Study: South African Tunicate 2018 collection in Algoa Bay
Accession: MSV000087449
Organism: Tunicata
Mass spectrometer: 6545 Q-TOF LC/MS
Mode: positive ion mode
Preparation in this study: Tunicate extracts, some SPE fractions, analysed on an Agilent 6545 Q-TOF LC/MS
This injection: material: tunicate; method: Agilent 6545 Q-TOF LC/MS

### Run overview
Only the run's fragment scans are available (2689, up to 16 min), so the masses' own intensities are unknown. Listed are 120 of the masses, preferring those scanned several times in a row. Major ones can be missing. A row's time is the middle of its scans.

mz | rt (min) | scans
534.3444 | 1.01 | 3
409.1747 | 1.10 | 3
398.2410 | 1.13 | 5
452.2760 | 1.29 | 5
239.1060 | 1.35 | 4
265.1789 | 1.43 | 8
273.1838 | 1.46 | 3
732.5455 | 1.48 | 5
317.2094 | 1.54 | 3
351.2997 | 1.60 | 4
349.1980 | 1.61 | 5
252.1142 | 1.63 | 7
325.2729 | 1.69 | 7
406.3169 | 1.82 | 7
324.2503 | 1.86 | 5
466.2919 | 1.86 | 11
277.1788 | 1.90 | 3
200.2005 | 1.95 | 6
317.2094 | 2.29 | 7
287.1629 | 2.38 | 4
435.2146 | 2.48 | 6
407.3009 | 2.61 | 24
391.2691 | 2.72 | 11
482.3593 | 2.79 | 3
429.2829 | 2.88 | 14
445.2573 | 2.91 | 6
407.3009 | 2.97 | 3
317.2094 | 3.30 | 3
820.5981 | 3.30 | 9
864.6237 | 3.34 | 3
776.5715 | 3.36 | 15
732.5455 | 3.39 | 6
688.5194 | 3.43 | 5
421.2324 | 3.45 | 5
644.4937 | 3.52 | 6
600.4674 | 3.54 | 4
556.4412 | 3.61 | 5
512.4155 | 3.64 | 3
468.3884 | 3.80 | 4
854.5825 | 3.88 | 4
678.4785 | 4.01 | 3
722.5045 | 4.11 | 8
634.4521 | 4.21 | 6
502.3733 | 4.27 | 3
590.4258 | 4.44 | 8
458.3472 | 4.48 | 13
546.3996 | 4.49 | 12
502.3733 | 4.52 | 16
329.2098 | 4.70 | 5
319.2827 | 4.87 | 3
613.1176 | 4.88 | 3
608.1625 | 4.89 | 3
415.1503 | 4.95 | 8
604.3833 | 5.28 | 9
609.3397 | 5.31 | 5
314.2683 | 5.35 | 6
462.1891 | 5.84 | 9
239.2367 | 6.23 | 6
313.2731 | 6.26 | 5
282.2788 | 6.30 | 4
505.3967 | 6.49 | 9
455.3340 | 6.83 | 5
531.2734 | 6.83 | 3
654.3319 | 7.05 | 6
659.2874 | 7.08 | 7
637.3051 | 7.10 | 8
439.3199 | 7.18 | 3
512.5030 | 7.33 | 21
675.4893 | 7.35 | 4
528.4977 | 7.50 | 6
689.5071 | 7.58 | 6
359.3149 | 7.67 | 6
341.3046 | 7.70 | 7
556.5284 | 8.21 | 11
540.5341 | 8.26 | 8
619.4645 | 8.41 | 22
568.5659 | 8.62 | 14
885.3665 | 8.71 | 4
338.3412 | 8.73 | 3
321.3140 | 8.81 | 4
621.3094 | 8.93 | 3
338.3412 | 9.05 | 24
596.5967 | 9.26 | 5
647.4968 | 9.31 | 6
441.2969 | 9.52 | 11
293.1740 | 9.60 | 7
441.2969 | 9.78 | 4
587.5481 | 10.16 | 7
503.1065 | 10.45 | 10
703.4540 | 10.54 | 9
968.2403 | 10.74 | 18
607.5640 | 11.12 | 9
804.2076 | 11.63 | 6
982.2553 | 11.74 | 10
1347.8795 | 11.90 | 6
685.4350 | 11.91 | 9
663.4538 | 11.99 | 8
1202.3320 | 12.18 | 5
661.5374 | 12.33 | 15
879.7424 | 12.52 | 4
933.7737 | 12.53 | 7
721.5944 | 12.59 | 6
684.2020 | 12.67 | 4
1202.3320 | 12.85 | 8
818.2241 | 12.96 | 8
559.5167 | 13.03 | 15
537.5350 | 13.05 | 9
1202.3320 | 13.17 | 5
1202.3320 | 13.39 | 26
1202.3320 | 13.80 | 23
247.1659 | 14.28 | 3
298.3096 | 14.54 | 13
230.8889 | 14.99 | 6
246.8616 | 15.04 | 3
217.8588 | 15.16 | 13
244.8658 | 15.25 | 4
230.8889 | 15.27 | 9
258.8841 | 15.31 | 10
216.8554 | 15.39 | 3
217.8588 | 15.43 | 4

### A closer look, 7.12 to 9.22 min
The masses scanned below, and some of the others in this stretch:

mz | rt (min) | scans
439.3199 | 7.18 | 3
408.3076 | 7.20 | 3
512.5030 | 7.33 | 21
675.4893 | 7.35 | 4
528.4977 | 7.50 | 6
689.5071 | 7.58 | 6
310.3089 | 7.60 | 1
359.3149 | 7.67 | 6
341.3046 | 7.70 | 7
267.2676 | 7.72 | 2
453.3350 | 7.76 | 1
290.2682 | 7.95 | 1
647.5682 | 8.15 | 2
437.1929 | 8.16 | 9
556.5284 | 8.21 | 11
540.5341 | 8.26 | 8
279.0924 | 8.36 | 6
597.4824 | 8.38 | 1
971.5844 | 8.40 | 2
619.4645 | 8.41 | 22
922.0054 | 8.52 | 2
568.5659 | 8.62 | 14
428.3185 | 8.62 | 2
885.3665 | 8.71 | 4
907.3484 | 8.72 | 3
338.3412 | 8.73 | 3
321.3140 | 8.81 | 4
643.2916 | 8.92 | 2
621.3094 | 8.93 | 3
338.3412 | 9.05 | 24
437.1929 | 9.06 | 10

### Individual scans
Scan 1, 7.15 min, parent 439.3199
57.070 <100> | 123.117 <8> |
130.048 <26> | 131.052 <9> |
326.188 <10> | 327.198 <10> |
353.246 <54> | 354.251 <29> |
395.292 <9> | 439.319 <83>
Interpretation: Ion formula probably C29H43O3+. This scan alone may not settle the call.
Peak assignments:
  57.070 = C4H9+
  123.117 = C9H15+
  326.188 = C21H26O3+•
  353.246 = C24H33O2+ loss of C5H10O
  395.292 = C27H39O2+ loss of C2H4O
  439.319 = precursor

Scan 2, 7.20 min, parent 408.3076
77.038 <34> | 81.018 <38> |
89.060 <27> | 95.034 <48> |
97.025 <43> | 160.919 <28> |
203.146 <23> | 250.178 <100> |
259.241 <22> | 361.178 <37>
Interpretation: By mass alone: 95.034 C3H3N4+, 89.060 C4H9O2+, 77.038 C6H5+. Commonly read as 89.060 (polyethylene glycol unit), though other structures fit.

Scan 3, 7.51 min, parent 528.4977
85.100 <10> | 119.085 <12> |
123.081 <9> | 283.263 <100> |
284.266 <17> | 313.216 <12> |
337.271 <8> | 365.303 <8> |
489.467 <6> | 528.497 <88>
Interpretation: Composition C32H66NO4+; not identified further. Class: Fatty Acyls. This scan alone may not settle the call.
Peak assignments:
  85.100 = C6H13+
  119.085 = C9H11+
  283.263 = C18H35O2+
  528.497 = precursor

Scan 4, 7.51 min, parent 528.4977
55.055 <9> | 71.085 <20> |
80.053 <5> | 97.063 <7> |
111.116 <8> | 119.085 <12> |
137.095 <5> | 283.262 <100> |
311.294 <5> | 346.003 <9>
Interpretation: Likely formula C32H62O4 ([M+NH4]+, ion C32H66NO4+).
Candidates for C32H62O4 [M+NH4]+, with the chance of each:
  2-tetradecanoyloxybutyl tetradecanoate, CCCCCCCCCCCCCC(=O)OCC(CC)OC(=O)CCCCCCCCCCCCC: 20%
  diundecan-6-yl decanedioate, CCCCCC(CCCCC)OC(=O)CCCCCCCCC(=O)OC(CCCCC)CCCCC: 6%
  (2-methyl-3-tetradecanoyloxypropyl) tetradecanoate, CCCCCCCCCCCCCC(=O)OCC(C)COC(=O)CCCCCCCCCCCCC: 5%
  4-tetradecanoyloxybutyl tetradecanoate, CCCCCCCCCCCCCC(=O)OCCCCOC(=O)CCCCCCCCCCCCC: 3%
  other: 66%
Peak assignments:
  55.055 = C4H7+
  71.085 = C5H11+
  111.116 = C8H15+
  119.085 = C9H11+
  137.095 = C9H13O+
  283.262 = C18H35O2+
  311.294 = C20H39O2+

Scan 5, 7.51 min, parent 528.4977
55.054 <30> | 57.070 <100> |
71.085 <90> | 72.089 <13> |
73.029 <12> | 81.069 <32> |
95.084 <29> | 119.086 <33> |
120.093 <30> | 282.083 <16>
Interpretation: Likely formula C32H62O4 ([M+NH4]+, ion C32H66NO4+). This scan alone may not settle the call.
Candidates for C32H62O4 [M+NH4]+, with the chance of each:
  5-dodecanoyloxyoctan-4-yl dodecanoate, CCCCCCCCCCCC(=O)OC(CCC)C(CCC)OC(=O)CCCCCCCCCCC: 10%
  4-tetradecanoyloxybutyl tetradecanoate, CCCCCCCCCCCCCC(=O)OCCCCOC(=O)CCCCCCCCCCCCC: 8%
  diundecan-6-yl decanedioate, CCCCCC(CCCCC)OC(=O)CCCCCCCCC(=O)OC(CCCCC)CCCCC: 5%
  ethyl 12-dodecanoyloxyoctadecanoate, CCCCCCCCCCCC(=O)OC(CCCCCC)CCCCCCCCCCC(=O)OCC: 4%
  3-tetradecanoyloxybutan-2-yl tetradecanoate, CCCCCCCCCCCCCC(=O)OC(C)C(C)OC(=O)CCCCCCCCCCCCC: 3%
  other: 70%
Peak assignments:
  55.054 = C4H7+
  57.070 = C4H9+
  71.085 = C5H11+
  81.069 = C6H9+
  119.086 = C9H11+
  120.093 = C9H12+•

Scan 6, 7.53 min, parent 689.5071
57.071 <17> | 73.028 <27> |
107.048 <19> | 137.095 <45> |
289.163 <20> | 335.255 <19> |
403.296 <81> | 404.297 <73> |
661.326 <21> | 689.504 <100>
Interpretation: By mass alone: 73.028 C3H5O2+.

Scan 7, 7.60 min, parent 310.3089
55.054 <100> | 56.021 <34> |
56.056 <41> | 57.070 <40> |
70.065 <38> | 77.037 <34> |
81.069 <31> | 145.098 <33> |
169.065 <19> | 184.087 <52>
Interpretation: Ion formula probably C20H40NO+. This scan alone may not settle the call.

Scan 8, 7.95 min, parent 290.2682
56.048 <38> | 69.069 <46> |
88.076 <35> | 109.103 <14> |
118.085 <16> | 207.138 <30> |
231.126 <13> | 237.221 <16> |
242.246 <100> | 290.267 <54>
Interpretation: Ion formula probably C16H36NO3+. This scan alone may not settle the call.
Peak assignments:
  69.069 = C5H9+
  88.076 = C4H10NO+
  118.085 = C5H12NO2+
  237.221 = C16H29O+ loss of 2 H2O + NH3
  242.246 = C15H32NO+ loss of CH4O2
  290.267 = precursor

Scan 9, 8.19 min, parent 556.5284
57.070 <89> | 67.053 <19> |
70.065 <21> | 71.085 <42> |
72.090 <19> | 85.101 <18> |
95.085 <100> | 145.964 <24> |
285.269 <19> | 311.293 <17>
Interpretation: Ion formula probably C34H70NO4+. This scan alone may not settle the call.
Peak assignments:
  57.070 = C4H9+
  67.053 = C5H7+
  71.085 = C5H11+
  85.101 = C6H13+
  95.085 = C7H11+
  311.293 = C20H39O2+

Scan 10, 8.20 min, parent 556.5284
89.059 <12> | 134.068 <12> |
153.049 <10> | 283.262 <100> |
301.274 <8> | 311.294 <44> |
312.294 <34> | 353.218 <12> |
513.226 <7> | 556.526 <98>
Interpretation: Likely formula C34H66O4 ([M+NH4]+, ion C34H70NO4+). This scan alone may not settle the call.
Peak assignments:
  283.262 = C18H35O2+
  301.274 = C18H37O3+
  311.294 = C20H39O2+
  556.526 = precursor

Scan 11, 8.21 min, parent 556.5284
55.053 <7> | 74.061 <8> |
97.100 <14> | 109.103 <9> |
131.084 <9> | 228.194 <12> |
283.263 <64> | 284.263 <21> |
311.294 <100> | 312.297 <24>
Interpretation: Ion formula probably C34H70NO4+.
Peak assignments:
  55.053 = C4H7+
  97.100 = C7H13+
  228.194 = C13H26NO2+
  283.263 = C18H35O2+
  311.294 = C20H39O2+

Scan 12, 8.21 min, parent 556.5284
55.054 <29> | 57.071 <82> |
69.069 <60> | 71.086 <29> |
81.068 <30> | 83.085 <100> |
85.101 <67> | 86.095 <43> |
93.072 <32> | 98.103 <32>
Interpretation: Ion formula probably C34H70NO4+.

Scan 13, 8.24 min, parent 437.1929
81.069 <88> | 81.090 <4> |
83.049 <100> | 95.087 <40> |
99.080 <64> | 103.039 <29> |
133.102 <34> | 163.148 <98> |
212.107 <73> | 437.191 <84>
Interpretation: Tentatively Eplerenone, COC(=O)C1CC2=CC(=O)CCC2(C)C23OC2CC2(C)C(CCC24CCC(=O)O4)C13 or a related isomer (C24H30O6, [M+Na]+). Class: Steroids and steroid derivatives. This scan alone may not settle the call.
Candidates for C24H30O6 [M+Na]+, with the chance of each:
  Eplerenone, COC(=O)C1CC2=CC(=O)CCC2(C)C23OC2CC2(C)C(CCC24CCC(=O)O4)C13: 35%
  Applanone C, CC(=O)C1=CC(O)C2(C)C1(C)C(=O)C=C1C3(C)CCC(=O)C(C)(C)C3CC(=O)C12O: 4%
  other: 61%
Peak assignments:
  81.069 = C6H9+
  83.049 = C5H7O+
  99.080 = C6H11O+
  103.039 = C4H7O3+
  163.148 = C12H19+
  437.191 = precursor

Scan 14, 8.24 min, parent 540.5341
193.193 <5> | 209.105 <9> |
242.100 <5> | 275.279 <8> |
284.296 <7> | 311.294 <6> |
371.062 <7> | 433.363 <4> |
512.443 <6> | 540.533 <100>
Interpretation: Composition C34H70NO3+; not identified further. This scan alone may not settle the call.

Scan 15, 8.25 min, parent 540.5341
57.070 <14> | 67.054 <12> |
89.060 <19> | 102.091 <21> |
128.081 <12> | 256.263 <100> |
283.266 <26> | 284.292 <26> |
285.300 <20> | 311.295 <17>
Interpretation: Ion formula probably C34H70NO3+.
Peak assignments:
  57.070 = C4H9+
  67.054 = C5H7+
  102.091 = C5H12NO+
  256.263 = C16H34NO+
  311.295 = C20H39O2+

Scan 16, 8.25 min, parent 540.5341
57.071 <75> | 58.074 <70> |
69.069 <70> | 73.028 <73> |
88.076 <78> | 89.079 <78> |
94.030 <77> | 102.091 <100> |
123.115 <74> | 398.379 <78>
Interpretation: Ion formula probably C34H70NO3+.

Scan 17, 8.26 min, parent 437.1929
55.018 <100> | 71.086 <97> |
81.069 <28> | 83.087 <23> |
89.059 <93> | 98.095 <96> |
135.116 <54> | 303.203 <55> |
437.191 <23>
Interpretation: Tentatively Eplerenone, COC(=O)C1CC2=CC(=O)CCC2(C)C23OC2CC2(C)C(CCC24CCC(=O)O4)C13 or a related isomer (C24H30O6, [M+Na]+). Class: Steroids and steroid derivatives. This scan alone may not settle the call.
Candidates for C24H30O6 [M+Na]+, with the chance of each:
  Eplerenone, COC(=O)C1CC2=CC(=O)CCC2(C)C23OC2CC2(C)C(CCC24CCC(=O)O4)C13: 35%
  Applanone C, CC(=O)C1=CC(O)C2(C)C1(C)C(=O)C=C1C3(C)CCC(=O)C(C)(C)C3CC(=O)C12O: 4%
  other: 61%
Peak assignments:
  55.018 = C3H3O+
  71.086 = C5H11+
  81.069 = C6H9+
  135.116 = C10H15+
  437.191 = precursor

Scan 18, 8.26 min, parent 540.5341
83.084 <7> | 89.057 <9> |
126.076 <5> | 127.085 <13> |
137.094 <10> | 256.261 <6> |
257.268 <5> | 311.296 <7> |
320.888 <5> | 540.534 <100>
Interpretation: Ion formula probably C34H70NO3+. This scan alone may not settle the call.

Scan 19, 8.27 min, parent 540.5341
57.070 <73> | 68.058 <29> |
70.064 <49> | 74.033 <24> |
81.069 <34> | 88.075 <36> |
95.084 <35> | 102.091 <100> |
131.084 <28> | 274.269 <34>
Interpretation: Ion formula probably C34H70NO3+.
Peak assignments:
  57.070 = C4H9+
  70.064 = C4H8N+
  81.069 = C6H9+
  88.075 = C4H10NO+
  95.084 = C7H11+
  102.091 = C5H12NO+

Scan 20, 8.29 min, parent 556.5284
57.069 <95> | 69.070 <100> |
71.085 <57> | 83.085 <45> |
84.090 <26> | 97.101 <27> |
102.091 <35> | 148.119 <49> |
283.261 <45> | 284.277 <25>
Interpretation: Ion formula probably C34H70NO4+. This scan alone may not settle the call.
Peak assignments:
  57.069 = C4H9+
  69.070 = C5H9+
  71.085 = C5H11+
  83.085 = C6H11+
  97.101 = C7H13+
  283.261 = C18H35O2+

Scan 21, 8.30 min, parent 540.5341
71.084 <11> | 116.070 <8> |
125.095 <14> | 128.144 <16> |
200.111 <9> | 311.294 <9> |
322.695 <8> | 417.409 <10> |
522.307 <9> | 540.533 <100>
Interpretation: Ion formula probably C34H70NO3+. This scan alone may not settle the call.

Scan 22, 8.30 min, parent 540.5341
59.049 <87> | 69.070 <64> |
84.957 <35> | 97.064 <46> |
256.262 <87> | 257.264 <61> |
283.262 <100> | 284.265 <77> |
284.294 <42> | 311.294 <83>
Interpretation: Ion formula probably C34H70NO3+.
Peak assignments:
  59.049 = C3H7O+
  69.070 = C5H9+
  97.064 = C6H9O+
  256.262 = C16H34NO+
  283.262 = C18H35O2+
  284.294 = C18H38NO+
  311.294 = C20H39O2+

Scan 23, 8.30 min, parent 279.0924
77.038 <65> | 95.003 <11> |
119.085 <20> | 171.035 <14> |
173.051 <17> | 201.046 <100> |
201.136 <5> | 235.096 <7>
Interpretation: Ion formula probably C18H16OP+. Class: Benzene and substituted derivatives.
Candidates for C18H15OP [M+H]+, with the chance of each:
  Triphenylphosphine oxide, O=P(c1ccccc1)(c1ccccc1)c1ccccc1: 16%
  (2-diphenylphosphanylcyclopenta-2,4-dien-1-ylidene)methanol, OC=C1C=CC=C1P(c1ccccc1)c1ccccc1: 8%
  cyclopenta-2,4-dien-1-yl(diphenylphosphanyl)methanone, O=C(C1C=CC=C1)P(c1ccccc1)c1ccccc1: 5%
  other: 71%
Peak assignments:
  201.046 = C12H10OP+ loss of C6H6

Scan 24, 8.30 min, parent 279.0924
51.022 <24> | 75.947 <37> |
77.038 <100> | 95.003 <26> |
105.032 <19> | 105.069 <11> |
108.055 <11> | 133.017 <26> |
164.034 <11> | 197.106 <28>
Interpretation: Composition C18H16OP+; not identified further. This scan alone may not settle the call. Much of the strong signal is not assigned to this ion.

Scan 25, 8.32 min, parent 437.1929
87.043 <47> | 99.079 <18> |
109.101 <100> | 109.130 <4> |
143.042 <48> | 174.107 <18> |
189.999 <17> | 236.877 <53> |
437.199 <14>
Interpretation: [M+Na]+ of C24H30O6; best candidate, uncertain: Eplerenone, COC(=O)C1CC2=CC(=O)CCC2(C)C23OC2CC2(C)C(CCC24CCC(=O)O4)C13. This scan alone may not settle the call.
Candidates for C24H30O6 [M+Na]+, with the chance of each:
  Eplerenone, COC(=O)C1CC2=CC(=O)CCC2(C)C23OC2CC2(C)C(CCC24CCC(=O)O4)C13: 52%
  other: 48%
Peak assignments:
  87.043 = C4H7O2+
  99.079 = C6H11O+
  109.101 = C8H13+

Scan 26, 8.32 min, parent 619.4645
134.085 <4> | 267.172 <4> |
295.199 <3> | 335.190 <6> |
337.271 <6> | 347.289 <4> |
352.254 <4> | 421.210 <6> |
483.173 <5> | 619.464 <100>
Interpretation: Likely formula C34H64N2O6 ([M+Na]+, ion C34H64N2NaO6+). This scan alone may not settle the call.
Peak assignments:
  295.199 = C14H28N2NaO3+
  619.464 = precursor

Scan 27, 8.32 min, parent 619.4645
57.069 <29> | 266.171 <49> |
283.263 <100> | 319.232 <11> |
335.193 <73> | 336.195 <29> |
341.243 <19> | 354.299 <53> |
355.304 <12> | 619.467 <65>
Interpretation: Likely formula C34H64N2O6 ([M+Na]+, ion C34H64N2NaO6+).
Peak assignments:
  57.069 = C4H9+
  266.171 = C13H25NNaO3+
  283.263 = C18H35O2+
  354.299 = C21H40NO3+
  619.467 = precursor

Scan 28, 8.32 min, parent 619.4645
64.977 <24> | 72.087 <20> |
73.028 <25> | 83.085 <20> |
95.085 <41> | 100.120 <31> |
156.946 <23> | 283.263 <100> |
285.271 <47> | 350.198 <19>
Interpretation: Likely formula C34H64N2O6 ([M+Na]+, ion C34H64N2NaO6+). This scan alone may not settle the call.
Peak assignments:
  73.028 = C3H5O2+
  83.085 = C6H11+
  95.085 = C7H11+
  283.263 = C18H35O2+

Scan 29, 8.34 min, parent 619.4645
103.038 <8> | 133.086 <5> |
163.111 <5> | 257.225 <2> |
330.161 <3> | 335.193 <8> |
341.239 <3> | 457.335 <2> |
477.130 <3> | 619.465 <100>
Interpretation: Likely formula C34H64N2O6 ([M+Na]+, ion C34H64N2NaO6+). This scan alone may not settle the call.
Peak assignments:
  103.038 = C4H7O3+
  163.111 = C11H15O+
  257.225 = C19H29+
  335.193 = C16H28N2NaO4+
  341.239 = C16H34N2NaO4+
  619.465 = precursor

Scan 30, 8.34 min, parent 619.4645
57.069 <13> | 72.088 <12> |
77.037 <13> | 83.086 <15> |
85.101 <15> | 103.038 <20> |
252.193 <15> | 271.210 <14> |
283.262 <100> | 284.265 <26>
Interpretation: Likely formula C34H64N2O6 ([M+Na]+, ion C34H64N2NaO6+). This scan alone may not settle the call.
Peak assignments:
  57.069 = C4H9+
  77.037 = C6H5+
  83.086 = C6H11+
  85.101 = C6H13+
  103.038 = C4H7O3+
  283.262 = C18H35O2+

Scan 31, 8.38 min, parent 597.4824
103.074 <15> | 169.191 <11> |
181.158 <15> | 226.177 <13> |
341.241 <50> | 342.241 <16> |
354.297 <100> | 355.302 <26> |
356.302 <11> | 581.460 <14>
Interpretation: Elutes with scan 26, and the two masses fit one molecule, C34H64N2O6, as [M+Na]+ there and [M+H]+ here. That would make the ion C34H65N2O6+.
Peak assignments:
  181.158 = C12H21O+
  341.241 = C18H33N2O4+
  354.297 = C21H40NO3+
  581.460 = C34H63NO6+•

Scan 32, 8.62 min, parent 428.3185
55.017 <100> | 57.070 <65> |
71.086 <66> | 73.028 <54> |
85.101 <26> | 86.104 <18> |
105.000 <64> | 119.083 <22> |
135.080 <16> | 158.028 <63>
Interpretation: Tentative formulas, best first: C24H46NO3S+, score 0.27. By mass alone: 135.080 C9H11O+, 85.101 C6H13+, 73.028 C3H5O2+, 71.086 C5H11+, 57.070 C4H9+, 55.017 C3H3O+.

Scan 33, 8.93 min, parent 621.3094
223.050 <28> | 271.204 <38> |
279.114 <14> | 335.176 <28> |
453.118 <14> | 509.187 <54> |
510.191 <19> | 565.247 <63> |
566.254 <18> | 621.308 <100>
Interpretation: Likely formula C33H50O7P2 ([M+H]+, ion C33H51O7P2+). This scan alone may not settle the call.
Candidates for C33H50O7P2 [M+H]+, with the chance of each:
  CC(C)(C)c1ccc(OP2OCC3(CO2)COP(=O)(Oc2ccc(C(C)(C)C)cc2C(C)(C)C)OC3)c(C(C)(C)C)c1: 10%
  CC(C)(C)c1ccc(OP2(=O)CC3(CO2)COP(=O)(Oc2ccc(C(C)(C)C)cc2C(C)(C)C)OC3)c(C(C)(C)C)c1 (in silico): 3%
  other: 87%
Peak assignments:
  223.050 = C11H12O3P+
  271.204 = C19H27O+
  565.247 = C29H43O7P2+ loss of C4H8
  566.254 = C29H44O7P2+•
  621.308 = precursor

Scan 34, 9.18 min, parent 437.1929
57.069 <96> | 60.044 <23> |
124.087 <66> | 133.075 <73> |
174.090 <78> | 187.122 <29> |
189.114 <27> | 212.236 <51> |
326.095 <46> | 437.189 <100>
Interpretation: Ion formula probably C24H30NaO6+. This scan alone may not settle the call.

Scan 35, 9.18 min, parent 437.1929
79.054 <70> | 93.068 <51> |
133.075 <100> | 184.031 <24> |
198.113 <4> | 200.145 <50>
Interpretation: Ion formula probably C24H30NaO6+. This scan alone may not settle the call. Much of the strong signal is not assigned to this ion.

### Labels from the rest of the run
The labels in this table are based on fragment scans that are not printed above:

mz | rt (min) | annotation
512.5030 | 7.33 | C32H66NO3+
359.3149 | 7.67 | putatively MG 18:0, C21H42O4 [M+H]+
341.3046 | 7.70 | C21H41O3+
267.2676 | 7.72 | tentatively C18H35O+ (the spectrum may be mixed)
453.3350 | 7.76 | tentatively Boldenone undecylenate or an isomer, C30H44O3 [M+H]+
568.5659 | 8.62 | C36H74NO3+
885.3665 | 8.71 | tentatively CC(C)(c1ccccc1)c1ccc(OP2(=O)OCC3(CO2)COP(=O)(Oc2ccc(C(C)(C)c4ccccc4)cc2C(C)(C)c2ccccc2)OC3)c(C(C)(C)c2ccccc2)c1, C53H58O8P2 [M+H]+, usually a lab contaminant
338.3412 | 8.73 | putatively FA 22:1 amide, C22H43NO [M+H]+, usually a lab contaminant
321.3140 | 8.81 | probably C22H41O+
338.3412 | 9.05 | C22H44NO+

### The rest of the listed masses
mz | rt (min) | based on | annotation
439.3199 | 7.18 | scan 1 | tentatively C29H43O3+
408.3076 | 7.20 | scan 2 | not assigned
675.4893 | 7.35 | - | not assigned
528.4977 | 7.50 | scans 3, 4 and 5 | probably C32H62O4 [M+NH4]+
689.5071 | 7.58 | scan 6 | not assigned
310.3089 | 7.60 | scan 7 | tentatively C20H40NO+
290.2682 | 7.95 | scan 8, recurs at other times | tentatively C16H36NO3+ (perhaps background, or a peak's tail)
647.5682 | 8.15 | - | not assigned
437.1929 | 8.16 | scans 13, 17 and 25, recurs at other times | tentatively Eplerenone or an isomer, C24H30O6 [M+Na]+ (perhaps background, or a peak's tail)
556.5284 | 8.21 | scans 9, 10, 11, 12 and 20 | probably C34H66O4 [M+NH4]+
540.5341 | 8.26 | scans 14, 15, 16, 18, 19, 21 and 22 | probably C34H70NO3+
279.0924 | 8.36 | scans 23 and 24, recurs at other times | tentatively C18H16OP+ (perhaps background, or a peak's tail)
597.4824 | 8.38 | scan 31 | probably C34H64N2O6 [M+H]+
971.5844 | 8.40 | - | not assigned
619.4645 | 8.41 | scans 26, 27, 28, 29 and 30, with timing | probably [M+Na]+ of the molecule that gives 597.4824 (C34H64N2O6)
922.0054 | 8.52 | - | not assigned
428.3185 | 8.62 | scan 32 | not assigned
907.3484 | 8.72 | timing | probably [M+Na]+ of the molecule that gives 885.3665 (C53H58O8P2), usually a lab contaminant
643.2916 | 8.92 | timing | probably [M+Na]+ of the molecule that gives 621.3094 (C33H50O7P2)
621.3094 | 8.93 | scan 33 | probably C33H50O7P2 [M+H]+
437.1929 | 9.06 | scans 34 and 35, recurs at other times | tentatively C24H30NaO6+ (perhaps background, or a peak's tail)

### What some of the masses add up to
- At 8.38 min, 2 masses probably come from one molecule, C34H64N2O6: 597.4824 [M+H]+ and 619.4645 [M+Na]+.
- At 8.71 min, 2 masses probably come from one molecule, tentatively CC(C)(c1ccccc1)c1ccc(OP2(=O)OCC3(CO2)COP(=O)(Oc2ccc(C(C)(C)c4ccccc4)cc2C(C)(C)c2ccccc2)OC3)c(C(C)(C)c2ccccc2)c1 (C53H58O8P2), usually a lab contaminant: 885.3665 [M+H]+ and 907.3484 [M+Na]+.
- At 8.93 min, 2 masses probably come from one molecule, C33H50O7P2: 621.3094 [M+H]+ and 643.2916 [M+Na]+.